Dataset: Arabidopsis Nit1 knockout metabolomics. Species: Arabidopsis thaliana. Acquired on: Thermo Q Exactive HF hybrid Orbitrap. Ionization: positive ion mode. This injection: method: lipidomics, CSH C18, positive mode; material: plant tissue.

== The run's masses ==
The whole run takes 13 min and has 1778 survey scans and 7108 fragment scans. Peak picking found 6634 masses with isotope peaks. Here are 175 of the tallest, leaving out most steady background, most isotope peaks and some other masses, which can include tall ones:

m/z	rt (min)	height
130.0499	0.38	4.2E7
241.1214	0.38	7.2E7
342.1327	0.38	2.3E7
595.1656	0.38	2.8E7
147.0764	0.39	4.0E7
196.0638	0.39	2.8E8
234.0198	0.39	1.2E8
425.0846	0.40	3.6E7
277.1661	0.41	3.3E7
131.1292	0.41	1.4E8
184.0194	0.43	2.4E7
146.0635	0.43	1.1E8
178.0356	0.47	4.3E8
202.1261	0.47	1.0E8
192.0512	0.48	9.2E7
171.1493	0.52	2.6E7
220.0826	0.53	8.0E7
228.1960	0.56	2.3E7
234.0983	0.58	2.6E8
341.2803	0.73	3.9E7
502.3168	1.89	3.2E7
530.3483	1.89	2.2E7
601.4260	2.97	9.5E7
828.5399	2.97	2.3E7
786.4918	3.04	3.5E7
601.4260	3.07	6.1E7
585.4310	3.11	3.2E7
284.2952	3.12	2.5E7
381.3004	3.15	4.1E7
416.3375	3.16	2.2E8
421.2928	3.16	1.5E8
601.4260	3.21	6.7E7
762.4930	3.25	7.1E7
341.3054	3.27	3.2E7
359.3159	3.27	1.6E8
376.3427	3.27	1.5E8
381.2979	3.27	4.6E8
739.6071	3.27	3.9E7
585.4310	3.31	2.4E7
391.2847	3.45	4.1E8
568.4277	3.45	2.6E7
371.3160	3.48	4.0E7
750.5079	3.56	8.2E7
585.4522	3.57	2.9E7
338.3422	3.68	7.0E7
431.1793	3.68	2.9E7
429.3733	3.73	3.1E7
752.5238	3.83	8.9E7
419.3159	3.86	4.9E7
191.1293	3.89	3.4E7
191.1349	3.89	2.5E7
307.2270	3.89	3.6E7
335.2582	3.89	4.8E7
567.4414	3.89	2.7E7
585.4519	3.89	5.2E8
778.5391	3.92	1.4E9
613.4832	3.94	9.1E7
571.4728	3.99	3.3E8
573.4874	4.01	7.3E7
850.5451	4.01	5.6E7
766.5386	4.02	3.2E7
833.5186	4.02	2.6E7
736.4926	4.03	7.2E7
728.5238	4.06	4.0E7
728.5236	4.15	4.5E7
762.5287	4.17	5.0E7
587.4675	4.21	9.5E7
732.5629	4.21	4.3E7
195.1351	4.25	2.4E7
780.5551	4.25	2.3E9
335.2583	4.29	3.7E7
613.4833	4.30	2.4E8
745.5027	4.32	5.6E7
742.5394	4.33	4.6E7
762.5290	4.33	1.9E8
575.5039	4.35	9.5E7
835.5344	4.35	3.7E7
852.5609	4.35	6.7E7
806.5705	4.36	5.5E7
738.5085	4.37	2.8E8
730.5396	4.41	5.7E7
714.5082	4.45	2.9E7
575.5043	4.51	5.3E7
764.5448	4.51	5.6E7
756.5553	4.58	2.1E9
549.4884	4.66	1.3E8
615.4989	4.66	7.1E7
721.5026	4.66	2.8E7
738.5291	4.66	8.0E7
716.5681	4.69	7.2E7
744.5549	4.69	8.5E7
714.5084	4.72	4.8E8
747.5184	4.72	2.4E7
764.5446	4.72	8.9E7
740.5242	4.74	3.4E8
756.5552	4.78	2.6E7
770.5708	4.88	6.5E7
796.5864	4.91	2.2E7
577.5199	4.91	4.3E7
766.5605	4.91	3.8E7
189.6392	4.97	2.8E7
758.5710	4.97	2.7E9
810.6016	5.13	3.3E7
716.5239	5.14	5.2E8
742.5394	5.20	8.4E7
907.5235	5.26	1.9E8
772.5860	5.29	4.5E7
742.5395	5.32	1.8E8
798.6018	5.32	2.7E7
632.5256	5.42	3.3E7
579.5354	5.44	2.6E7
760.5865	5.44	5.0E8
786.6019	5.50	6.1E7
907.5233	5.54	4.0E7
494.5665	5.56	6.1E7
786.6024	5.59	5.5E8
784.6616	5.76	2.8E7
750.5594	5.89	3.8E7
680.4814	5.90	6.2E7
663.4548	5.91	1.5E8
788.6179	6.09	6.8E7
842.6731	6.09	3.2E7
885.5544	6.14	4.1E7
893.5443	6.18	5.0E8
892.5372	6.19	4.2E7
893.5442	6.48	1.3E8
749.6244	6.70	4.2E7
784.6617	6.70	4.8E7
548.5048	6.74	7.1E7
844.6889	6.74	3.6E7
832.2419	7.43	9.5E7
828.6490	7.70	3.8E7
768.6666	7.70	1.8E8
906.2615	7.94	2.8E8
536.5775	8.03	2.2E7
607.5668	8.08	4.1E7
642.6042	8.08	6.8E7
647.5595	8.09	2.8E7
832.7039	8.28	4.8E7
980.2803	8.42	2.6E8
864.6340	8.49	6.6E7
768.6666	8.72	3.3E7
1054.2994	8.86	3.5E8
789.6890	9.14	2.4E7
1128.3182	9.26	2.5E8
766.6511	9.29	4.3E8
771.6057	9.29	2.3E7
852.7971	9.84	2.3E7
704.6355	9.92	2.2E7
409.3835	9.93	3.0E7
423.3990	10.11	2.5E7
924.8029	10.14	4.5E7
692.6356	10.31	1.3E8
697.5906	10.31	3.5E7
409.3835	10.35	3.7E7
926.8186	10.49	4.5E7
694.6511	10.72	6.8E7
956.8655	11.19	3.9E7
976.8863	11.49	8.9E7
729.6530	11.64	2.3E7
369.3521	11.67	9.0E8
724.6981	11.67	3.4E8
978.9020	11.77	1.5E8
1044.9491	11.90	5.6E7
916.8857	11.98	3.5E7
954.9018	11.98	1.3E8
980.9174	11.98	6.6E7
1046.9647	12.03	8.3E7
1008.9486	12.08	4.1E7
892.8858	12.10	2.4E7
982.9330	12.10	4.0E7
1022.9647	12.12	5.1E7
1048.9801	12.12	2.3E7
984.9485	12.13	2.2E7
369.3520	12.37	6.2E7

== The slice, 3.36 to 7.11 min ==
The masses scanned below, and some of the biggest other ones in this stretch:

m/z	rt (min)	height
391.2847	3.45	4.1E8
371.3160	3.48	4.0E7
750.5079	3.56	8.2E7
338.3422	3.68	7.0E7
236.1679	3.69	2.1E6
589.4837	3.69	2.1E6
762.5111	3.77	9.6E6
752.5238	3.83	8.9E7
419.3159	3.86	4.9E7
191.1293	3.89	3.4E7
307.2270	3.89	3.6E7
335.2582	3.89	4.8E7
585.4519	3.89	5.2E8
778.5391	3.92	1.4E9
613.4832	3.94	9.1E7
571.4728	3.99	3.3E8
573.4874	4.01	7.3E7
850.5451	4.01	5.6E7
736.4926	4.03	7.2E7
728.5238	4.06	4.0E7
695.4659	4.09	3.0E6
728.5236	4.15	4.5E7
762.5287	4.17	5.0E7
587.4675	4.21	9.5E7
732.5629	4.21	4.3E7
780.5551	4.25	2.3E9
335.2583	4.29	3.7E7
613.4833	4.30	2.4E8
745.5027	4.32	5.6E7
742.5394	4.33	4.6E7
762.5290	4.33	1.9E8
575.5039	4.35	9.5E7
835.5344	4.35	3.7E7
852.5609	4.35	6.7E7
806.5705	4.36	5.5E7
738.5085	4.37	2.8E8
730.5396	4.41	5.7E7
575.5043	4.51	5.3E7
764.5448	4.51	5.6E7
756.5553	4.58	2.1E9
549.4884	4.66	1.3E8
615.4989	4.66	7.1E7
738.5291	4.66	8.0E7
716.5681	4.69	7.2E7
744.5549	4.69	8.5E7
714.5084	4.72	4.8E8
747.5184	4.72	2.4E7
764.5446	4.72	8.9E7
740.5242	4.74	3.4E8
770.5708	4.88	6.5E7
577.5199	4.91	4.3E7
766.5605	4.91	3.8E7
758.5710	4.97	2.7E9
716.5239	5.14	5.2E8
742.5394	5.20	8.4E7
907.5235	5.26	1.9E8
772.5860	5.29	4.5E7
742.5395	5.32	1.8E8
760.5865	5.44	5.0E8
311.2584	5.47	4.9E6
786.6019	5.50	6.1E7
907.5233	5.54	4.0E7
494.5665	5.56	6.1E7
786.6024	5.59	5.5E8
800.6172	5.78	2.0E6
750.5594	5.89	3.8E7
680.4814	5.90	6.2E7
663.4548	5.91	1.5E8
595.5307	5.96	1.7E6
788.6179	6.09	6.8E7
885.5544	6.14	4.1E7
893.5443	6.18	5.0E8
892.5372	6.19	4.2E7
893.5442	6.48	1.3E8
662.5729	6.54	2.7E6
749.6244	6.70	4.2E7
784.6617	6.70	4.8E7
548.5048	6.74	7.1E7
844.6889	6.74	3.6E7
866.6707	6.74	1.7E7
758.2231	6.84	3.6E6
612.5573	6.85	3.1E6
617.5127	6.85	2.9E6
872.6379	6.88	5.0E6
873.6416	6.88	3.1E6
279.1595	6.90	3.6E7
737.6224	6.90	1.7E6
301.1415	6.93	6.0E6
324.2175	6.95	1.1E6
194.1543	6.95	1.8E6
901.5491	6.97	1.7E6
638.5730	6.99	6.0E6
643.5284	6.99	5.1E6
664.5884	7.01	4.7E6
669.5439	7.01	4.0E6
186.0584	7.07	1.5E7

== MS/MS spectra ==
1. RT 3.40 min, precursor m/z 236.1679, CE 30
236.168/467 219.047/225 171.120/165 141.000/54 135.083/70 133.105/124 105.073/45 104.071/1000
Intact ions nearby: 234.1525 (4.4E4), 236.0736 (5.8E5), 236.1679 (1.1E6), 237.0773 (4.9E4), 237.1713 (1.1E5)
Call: By mass alone: 104.071 C4H10NO2+. Formula candidates: C11H26NO2S+, score 0.71. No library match.

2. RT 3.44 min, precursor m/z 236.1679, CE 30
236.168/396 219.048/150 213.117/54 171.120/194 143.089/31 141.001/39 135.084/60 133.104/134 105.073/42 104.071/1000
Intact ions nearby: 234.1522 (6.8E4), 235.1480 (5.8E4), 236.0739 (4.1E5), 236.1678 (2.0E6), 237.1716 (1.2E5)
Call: By mass alone: 104.071 C4H10NO2+. Formula candidates: C11H26NO2S+, score 0.70. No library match.

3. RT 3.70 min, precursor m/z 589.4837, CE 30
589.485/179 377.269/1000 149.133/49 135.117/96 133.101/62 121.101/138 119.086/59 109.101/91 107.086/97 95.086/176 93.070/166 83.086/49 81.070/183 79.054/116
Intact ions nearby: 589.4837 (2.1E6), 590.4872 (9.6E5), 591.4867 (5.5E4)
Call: Assigned ions: 377.269 C23H37O4+, 81.070 C6H9+. Ion C37H65O5+, likely [M+H]+ of C37H64O5; structure open. Likely class: Glycerolipids.

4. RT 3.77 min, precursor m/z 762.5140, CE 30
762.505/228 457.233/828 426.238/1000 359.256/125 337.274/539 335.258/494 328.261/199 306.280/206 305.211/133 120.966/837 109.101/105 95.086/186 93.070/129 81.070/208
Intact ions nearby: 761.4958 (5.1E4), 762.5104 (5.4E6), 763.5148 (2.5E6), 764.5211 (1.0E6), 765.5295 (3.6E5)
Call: Assigned ions: 337.274 C21H37O3+, 335.258 C21H35O3+. The ion is best explained as C43H72NO10+.

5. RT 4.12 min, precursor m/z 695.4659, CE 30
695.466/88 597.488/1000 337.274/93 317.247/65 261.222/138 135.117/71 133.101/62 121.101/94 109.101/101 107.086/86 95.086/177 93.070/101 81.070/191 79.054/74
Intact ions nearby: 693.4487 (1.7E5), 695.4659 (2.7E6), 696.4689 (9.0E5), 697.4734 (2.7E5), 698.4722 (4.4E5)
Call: Ion C39H68O8P+, likely [M+H]+ of C39H67O8P; structure open.

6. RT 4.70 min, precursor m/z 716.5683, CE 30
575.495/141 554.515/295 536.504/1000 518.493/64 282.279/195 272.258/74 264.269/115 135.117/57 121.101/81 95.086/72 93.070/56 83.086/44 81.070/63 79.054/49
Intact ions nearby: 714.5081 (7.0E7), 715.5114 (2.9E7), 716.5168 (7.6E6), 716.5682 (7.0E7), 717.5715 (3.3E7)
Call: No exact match. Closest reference: HexCer 34:0;O4 ([M+H]+ 734.5777), shifted by -18.0106 (-H2O). Ion formula C40H78NO9+. Treat the relationship as a lead only.

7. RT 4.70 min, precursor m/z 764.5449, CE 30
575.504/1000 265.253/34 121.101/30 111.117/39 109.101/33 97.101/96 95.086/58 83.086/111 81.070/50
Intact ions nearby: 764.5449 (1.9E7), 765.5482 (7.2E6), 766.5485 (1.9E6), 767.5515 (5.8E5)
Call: [M+NH4]+ of PG 34:2, C40H75O10P (rule-based lipid annotation).

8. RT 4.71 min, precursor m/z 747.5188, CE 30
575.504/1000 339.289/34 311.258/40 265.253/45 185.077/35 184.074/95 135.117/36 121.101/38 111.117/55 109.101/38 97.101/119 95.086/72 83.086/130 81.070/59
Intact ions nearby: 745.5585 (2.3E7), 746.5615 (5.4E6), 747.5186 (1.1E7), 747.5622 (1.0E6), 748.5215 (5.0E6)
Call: Comes out with scan 7, and together they fit one molecule, C40H75O10P, as [M+NH4]+ there and [M+H]+ here. That would make the ion C40H76O10P+.

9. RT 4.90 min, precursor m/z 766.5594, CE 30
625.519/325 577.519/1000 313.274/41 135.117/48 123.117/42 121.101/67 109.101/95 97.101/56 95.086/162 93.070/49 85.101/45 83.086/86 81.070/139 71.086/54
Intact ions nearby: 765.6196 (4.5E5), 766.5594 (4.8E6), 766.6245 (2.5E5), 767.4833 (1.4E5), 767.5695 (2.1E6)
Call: Assigned ions: 577.519 C37H69O4+, 109.101 C8H13+, 97.101 C7H13+, 95.086 C7H11+, 83.086 C6H11+, 81.070 C6H9+. The ion is C40H81NO10P+.

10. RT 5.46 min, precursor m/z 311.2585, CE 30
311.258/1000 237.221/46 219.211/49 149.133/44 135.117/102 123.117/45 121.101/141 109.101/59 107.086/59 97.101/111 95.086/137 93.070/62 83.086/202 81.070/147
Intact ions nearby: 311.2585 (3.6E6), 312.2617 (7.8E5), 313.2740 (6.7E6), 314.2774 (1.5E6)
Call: Assigned product ions: 135.117 C10H15+, 97.101 C7H13+, 95.086 C7H11+, 93.070 C7H9+, 83.086 C6H11+, 81.070 C6H9+. The ion is C19H35O3+.

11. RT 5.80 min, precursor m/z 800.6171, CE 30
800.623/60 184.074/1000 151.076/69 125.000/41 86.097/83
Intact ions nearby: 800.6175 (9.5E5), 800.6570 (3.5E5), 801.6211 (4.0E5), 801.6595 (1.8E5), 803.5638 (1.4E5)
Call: The ion is C45H87NO8P+.

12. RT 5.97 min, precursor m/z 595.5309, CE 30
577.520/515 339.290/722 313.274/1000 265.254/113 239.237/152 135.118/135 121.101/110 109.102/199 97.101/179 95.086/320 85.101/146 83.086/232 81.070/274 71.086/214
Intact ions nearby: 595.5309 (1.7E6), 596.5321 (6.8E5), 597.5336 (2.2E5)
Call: Assigned product ions: 577.520 C37H69O4+, 339.290 C21H39O3+, 313.274 C19H37O3+, 95.086 C7H11+, 83.086 C6H11+, 81.070 C6H9+. Ion C37H71O5+, likely [M+H]+ of C37H70O5; structure open.

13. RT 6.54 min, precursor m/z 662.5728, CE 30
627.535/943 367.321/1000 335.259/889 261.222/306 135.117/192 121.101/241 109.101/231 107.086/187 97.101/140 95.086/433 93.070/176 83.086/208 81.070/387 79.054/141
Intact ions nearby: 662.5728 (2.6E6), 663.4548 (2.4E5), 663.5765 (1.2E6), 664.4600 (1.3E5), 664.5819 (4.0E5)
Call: DG 18:3_20:1, C41H72O5, [M+NH4]+; diacylglycerol by its class-specific fragments.

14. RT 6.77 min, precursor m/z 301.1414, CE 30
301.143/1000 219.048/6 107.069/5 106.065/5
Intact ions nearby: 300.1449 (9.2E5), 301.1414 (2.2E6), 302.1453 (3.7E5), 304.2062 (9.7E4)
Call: The ion is C16H22NaO4+. This ion alone may not settle the call.

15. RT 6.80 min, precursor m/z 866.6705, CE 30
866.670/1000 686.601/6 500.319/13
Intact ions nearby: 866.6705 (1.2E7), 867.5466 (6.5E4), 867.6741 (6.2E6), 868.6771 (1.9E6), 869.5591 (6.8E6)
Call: Ion C48H93NNaO10+, likely [M+Na]+ of C48H93NO10; structure open.

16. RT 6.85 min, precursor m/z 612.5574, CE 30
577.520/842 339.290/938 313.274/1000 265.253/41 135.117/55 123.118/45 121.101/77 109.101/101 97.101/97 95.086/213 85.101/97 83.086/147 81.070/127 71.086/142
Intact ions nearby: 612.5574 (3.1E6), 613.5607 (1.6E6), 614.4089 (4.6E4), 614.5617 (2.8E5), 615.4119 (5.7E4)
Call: Peaks explained: 577.520 C37H69O4+, 339.290 C21H39O3+, 313.274 C19H37O3+. Lipid: DG 16:0_18:1 (C37H70O5, [M+NH4]+).

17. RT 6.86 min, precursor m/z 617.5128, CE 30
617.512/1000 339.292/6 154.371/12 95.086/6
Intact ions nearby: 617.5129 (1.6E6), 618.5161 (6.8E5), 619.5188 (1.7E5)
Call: Comes out with scan 16, and together they fit one molecule, C37H70O5, as [M+NH4]+ there and [M+Na]+ here. So this ion is probably C37H70NaO5+.

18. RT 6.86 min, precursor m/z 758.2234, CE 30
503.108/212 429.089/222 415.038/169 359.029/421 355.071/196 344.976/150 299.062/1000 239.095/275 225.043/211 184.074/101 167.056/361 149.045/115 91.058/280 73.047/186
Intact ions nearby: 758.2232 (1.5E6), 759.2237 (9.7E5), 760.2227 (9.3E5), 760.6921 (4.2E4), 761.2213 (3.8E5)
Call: Likely siloxane background ion.

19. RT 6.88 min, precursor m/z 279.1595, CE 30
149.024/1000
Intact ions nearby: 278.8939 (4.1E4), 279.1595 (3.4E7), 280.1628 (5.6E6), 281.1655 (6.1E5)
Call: Tentatively Dibutyl phthalate, CCCCOC(=O)c1ccccc1C(=O)OCCCC or a related isomer (C16H22O4, [M+H]+).
Ranked candidates for C16H22O4 [M+H]+: Dibutyl phthalate, CCCCOC(=O)c1ccccc1C(=O)OCCCC 0.44; Diisobutyl phthalate, CC(C)COC(=O)c1ccccc1C(=O)OCC(C)C 0.06; Octyl hydrogen phthalate, CCCCCCCCOC(=O)c1ccccc1C(=O)O 0.05; something else 0.45

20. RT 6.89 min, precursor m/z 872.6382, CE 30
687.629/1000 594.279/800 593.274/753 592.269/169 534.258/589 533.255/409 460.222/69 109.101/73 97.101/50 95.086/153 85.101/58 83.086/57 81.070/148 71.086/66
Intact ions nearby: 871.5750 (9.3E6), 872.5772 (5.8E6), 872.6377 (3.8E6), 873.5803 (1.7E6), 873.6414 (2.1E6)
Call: Best ion formula, uncertain: C48H91NO10P+. The spectrum may be mixed.

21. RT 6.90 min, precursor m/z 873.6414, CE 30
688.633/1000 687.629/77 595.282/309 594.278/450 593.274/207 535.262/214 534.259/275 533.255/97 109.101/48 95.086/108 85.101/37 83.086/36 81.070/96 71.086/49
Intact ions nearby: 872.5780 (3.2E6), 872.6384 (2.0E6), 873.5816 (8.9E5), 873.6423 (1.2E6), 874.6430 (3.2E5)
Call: Best ion formula, uncertain: C48H91NO10P+. What was isolated is the M+1 isotope of that ion.

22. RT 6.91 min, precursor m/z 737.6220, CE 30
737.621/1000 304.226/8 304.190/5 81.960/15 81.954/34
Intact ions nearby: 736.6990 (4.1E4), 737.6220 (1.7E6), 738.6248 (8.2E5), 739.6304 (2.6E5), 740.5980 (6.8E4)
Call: Best ion formula, uncertain: C50H82NaO2+. This ion alone may not settle the call.

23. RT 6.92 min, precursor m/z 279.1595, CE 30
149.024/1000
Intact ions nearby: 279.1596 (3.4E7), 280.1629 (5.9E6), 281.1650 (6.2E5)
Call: Tentatively Dibutyl phthalate, CCCCOC(=O)c1ccccc1C(=O)OCCCC or a related isomer (C16H22O4, [M+H]+). Likely class: Benzene and substituted derivatives.
Ranked candidates for C16H22O4 [M+H]+: Dibutyl phthalate, CCCCOC(=O)c1ccccc1C(=O)OCCCC 0.44; Diisobutyl phthalate, CC(C)COC(=O)c1ccccc1C(=O)OCC(C)C 0.05; Octyl hydrogen phthalate, CCCCCCCCOC(=O)c1ccccc1C(=O)O 0.05; something else 0.46

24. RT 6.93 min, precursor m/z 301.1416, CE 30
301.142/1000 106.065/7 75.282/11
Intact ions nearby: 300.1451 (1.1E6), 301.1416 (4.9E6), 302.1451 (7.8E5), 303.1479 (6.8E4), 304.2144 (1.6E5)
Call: Best ion formula, uncertain: C16H22NaO4+. A better scan would help confirm this.

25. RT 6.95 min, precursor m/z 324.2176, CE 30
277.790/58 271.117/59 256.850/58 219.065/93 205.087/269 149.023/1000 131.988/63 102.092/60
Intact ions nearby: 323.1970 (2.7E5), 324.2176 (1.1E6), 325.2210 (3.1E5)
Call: Best ion formula, uncertain: C18H30NO4+.

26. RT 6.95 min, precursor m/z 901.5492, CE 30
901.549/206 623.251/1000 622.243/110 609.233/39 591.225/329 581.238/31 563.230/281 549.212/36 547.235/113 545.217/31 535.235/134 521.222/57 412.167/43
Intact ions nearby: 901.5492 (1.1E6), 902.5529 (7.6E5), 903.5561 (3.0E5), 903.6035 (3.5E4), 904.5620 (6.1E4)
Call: Ion C55H73N4O7+, likely [M+H]+ of C55H72N4O7; structure open.

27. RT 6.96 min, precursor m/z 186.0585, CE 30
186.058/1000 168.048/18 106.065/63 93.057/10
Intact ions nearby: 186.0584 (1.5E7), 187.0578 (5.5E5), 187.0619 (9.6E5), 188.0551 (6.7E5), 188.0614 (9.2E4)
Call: Losses from the precursor: H2O to 168.048. Best ion formula, uncertain: C8H12NO2S+. This spectrum alone may not be enough to confirm it.

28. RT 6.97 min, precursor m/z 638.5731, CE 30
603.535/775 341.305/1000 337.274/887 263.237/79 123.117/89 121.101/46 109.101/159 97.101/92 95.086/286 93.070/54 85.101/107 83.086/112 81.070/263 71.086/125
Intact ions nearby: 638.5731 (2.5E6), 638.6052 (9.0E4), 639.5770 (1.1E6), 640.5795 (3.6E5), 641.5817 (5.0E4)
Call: Assigned ions: 341.305 C21H41O3+, 337.274 C21H37O3+. The fragments point to diacylglycerol: DG 18:0_18:2, C39H72O5, [M+NH4]+. Double-bond positions are not determined.

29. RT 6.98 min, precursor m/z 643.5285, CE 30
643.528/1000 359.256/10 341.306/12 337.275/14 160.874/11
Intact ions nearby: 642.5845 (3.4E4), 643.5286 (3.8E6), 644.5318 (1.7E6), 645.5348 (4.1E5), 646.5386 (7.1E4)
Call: Elutes with scan 28, and the two masses fit one molecule, C39H72O5, as [M+NH4]+ there and [M+Na]+ here. That would make the ion C39H72NaO5+.

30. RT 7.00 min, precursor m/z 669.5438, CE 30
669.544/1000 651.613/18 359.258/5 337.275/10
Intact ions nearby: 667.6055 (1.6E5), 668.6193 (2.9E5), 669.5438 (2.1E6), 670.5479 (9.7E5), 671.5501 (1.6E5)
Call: The ion is C41H74NaO5+. This ion alone may not settle the call.

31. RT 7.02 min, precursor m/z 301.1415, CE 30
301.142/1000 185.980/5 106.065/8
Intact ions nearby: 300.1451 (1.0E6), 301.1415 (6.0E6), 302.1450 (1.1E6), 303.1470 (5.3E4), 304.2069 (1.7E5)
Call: Best ion formula, uncertain: C16H22NaO4+. A better scan would help confirm this.

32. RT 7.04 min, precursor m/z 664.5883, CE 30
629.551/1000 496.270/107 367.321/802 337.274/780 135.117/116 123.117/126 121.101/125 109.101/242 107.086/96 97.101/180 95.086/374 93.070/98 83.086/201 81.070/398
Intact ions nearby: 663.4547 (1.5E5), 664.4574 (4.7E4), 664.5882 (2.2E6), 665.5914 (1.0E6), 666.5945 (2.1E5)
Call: Fragments: 629.551 C41H73O4+, 367.321 C23H43O3+, 337.274 C21H37O3+, 81.070 C6H9+. Fragments are those of a diacylglycerol. Mass fits DG 18:2_20:1, C41H74O5, as [M+NH4]+.

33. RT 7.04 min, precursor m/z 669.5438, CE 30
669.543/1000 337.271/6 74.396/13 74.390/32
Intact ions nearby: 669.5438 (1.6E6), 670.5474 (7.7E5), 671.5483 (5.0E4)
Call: Appears at about the same time as scan 32, and together they fit one molecule, C41H74O5, as [M+NH4]+ there and [M+Na]+ here. The ion is then C41H74NaO5+.

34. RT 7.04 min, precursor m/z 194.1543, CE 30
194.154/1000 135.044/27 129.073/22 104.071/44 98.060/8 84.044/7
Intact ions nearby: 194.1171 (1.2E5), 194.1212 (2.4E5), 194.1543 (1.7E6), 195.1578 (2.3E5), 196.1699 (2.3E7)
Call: Best ion formula, uncertain: C12H20NO+. This spectrum alone may not be enough to confirm it.

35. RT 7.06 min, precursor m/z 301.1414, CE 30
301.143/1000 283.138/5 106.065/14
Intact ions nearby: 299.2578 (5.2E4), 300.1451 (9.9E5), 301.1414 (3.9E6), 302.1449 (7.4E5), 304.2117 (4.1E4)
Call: Best ion formula, uncertain: C16H22NaO4+. A better scan would help confirm this.

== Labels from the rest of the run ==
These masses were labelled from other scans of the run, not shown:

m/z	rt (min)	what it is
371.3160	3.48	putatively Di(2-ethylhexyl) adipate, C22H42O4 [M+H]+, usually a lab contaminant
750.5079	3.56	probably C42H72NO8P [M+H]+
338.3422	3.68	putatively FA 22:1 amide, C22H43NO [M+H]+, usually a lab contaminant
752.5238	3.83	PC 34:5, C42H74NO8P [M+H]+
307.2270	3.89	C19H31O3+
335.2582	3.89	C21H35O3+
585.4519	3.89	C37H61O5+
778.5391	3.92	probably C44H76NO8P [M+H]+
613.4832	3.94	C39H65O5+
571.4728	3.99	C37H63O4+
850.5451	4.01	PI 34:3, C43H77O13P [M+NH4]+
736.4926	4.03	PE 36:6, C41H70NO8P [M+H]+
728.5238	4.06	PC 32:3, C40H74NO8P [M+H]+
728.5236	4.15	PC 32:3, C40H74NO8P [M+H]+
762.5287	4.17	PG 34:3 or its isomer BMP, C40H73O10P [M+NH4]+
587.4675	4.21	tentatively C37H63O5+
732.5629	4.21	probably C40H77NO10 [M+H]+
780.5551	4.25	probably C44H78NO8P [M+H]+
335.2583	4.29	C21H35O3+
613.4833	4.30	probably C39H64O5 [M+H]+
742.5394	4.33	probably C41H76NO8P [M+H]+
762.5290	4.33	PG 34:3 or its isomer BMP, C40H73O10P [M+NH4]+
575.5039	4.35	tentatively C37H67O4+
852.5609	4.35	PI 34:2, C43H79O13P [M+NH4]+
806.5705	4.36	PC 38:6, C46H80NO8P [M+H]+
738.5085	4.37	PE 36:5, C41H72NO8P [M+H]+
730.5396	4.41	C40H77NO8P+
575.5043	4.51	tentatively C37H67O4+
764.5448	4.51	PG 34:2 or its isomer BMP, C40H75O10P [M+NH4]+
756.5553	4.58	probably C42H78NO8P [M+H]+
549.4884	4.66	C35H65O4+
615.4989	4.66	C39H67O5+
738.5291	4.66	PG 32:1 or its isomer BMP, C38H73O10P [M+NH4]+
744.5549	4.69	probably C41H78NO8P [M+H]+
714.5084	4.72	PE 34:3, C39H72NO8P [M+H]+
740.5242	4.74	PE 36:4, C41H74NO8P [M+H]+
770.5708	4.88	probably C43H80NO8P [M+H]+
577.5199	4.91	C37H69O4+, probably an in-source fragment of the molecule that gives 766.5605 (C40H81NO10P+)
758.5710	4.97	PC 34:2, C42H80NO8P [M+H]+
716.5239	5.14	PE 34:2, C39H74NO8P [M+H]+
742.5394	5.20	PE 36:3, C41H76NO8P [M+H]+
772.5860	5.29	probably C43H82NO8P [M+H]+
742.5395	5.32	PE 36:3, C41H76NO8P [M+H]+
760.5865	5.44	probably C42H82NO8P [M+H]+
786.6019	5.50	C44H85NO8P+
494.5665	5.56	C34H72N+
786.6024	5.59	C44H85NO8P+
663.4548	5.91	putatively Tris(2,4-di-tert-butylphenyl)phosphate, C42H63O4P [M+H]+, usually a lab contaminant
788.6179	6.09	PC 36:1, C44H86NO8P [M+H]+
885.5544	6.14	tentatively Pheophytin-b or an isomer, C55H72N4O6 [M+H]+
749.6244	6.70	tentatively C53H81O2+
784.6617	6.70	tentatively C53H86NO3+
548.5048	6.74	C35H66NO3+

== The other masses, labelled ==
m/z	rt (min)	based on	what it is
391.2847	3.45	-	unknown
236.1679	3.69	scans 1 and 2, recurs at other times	unknown (perhaps background, or a peak's tail)
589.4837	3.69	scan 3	probably C37H64O5 [M+H]+
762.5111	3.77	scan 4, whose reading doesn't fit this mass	unknown
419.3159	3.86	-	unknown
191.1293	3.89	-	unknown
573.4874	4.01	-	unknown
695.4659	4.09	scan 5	probably C39H67O8P [M+H]+
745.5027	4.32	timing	probably [M+H]+ of the molecule that gives 762.5290 (PG 34:3 or its isomer BMP)
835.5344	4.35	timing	probably [M+H]+ of the molecule that gives 852.5609 (PI 34:2)
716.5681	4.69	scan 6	C40H78NO9+
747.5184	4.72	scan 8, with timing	probably [M+H]+ of the molecule that gives 764.5446 (PG 34:2 or its isomer BMP)
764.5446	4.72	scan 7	PG 34:2 or its isomer BMP, C40H75O10P [M+NH4]+
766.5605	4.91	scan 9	C40H81NO10P+
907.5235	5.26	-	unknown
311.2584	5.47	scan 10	C19H35O3+
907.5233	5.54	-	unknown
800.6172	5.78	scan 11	C45H87NO8P+
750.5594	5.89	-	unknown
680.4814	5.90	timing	probably [M+NH4]+ of the molecule that gives 663.4548 (putatively Tris(2,4-di-tert-butylphenyl)phosphate), usually a lab contaminant
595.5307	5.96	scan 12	probably C37H70O5 [M+H]+
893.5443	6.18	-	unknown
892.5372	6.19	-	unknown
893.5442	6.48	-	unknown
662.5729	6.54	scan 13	DG 18:3_20:1, C41H72O5 [M+NH4]+
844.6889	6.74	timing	probably [M+H]+ of the molecule that gives 866.6707 (C48H93NO10)
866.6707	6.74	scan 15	probably C48H93NO10 [M+Na]+
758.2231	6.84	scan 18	probably a siloxane background ion
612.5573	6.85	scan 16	DG 16:0_18:1, C37H70O5 [M+NH4]+
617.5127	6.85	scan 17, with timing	probably [M+Na]+ of the molecule that gives 612.5573 (DG 16:0_18:1)
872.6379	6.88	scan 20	tentatively C48H91NO10P+ (the spectrum may be mixed)
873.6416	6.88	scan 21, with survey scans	probably an isotope peak of 872.6379
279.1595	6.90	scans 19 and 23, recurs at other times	tentatively Dibutyl phthalate or an isomer, C16H22O4 [M+H]+, usually a lab contaminant (perhaps background, or a peak's tail)
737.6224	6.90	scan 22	tentatively C50H82NaO2+
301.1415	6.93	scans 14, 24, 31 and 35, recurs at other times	probably C16H22NaO4+ (perhaps background, or a peak's tail)
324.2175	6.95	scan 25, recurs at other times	tentatively C18H30NO4+ (perhaps background, or a peak's tail)
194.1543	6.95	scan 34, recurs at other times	tentatively C12H20NO+ (perhaps background, or a peak's tail)
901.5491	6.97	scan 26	probably C55H72N4O7 [M+H]+
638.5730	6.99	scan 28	DG 18:0_18:2, C39H72O5 [M+NH4]+
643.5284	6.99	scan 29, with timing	probably [M+Na]+ of the molecule that gives 638.5730 (DG 18:0_18:2)
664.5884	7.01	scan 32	DG 18:2_20:1, C41H74O5 [M+NH4]+
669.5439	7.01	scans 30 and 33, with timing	probably [M+Na]+ of the molecule that gives 664.5884 (DG 18:2_20:1)
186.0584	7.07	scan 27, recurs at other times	tentatively C8H12NO2S+ (perhaps background, or a peak's tail)

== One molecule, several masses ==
- At 4.33 min, 2 masses probably come from one molecule, PG 34:3 or its isomer BMP (C40H73O10P): 762.5290 [M+NH4]+ and 745.5027 [M+H]+.
- At 4.35 min, 2 masses probably come from one molecule, PI 34:2 (C43H79O13P): 852.5609 [M+NH4]+ and 835.5344 [M+H]+.
- At 4.72 min, 2 masses probably come from one molecule, PG 34:2 or its isomer BMP (C40H75O10P): 764.5446 [M+NH4]+ and 747.5184 [M+H]+.
- At 5.91 min, 2 masses probably come from one molecule, putatively Tris(2,4-di-tert-butylphenyl)phosphate (C42H63O4P), usually a lab contaminant: 663.4548 [M+H]+ and 680.4814 [M+NH4]+.
- At 6.74 min, 2 masses probably come from one molecule, C48H93NO10: 866.6707 [M+Na]+ and 844.6889 [M+H]+.
- At 6.85 min, 2 masses probably come from one molecule, DG 16:0_18:1 (C37H70O5): 612.5573 [M+NH4]+ and 617.5127 [M+Na]+.
- At 6.99 min, 2 masses probably come from one molecule, DG 18:0_18:2 (C39H72O5): 638.5730 [M+NH4]+ and 643.5284 [M+Na]+.
- At 7.01 min, 2 masses probably come from one molecule, DG 18:2_20:1 (C41H74O5): 664.5884 [M+NH4]+ and 669.5439 [M+Na]+.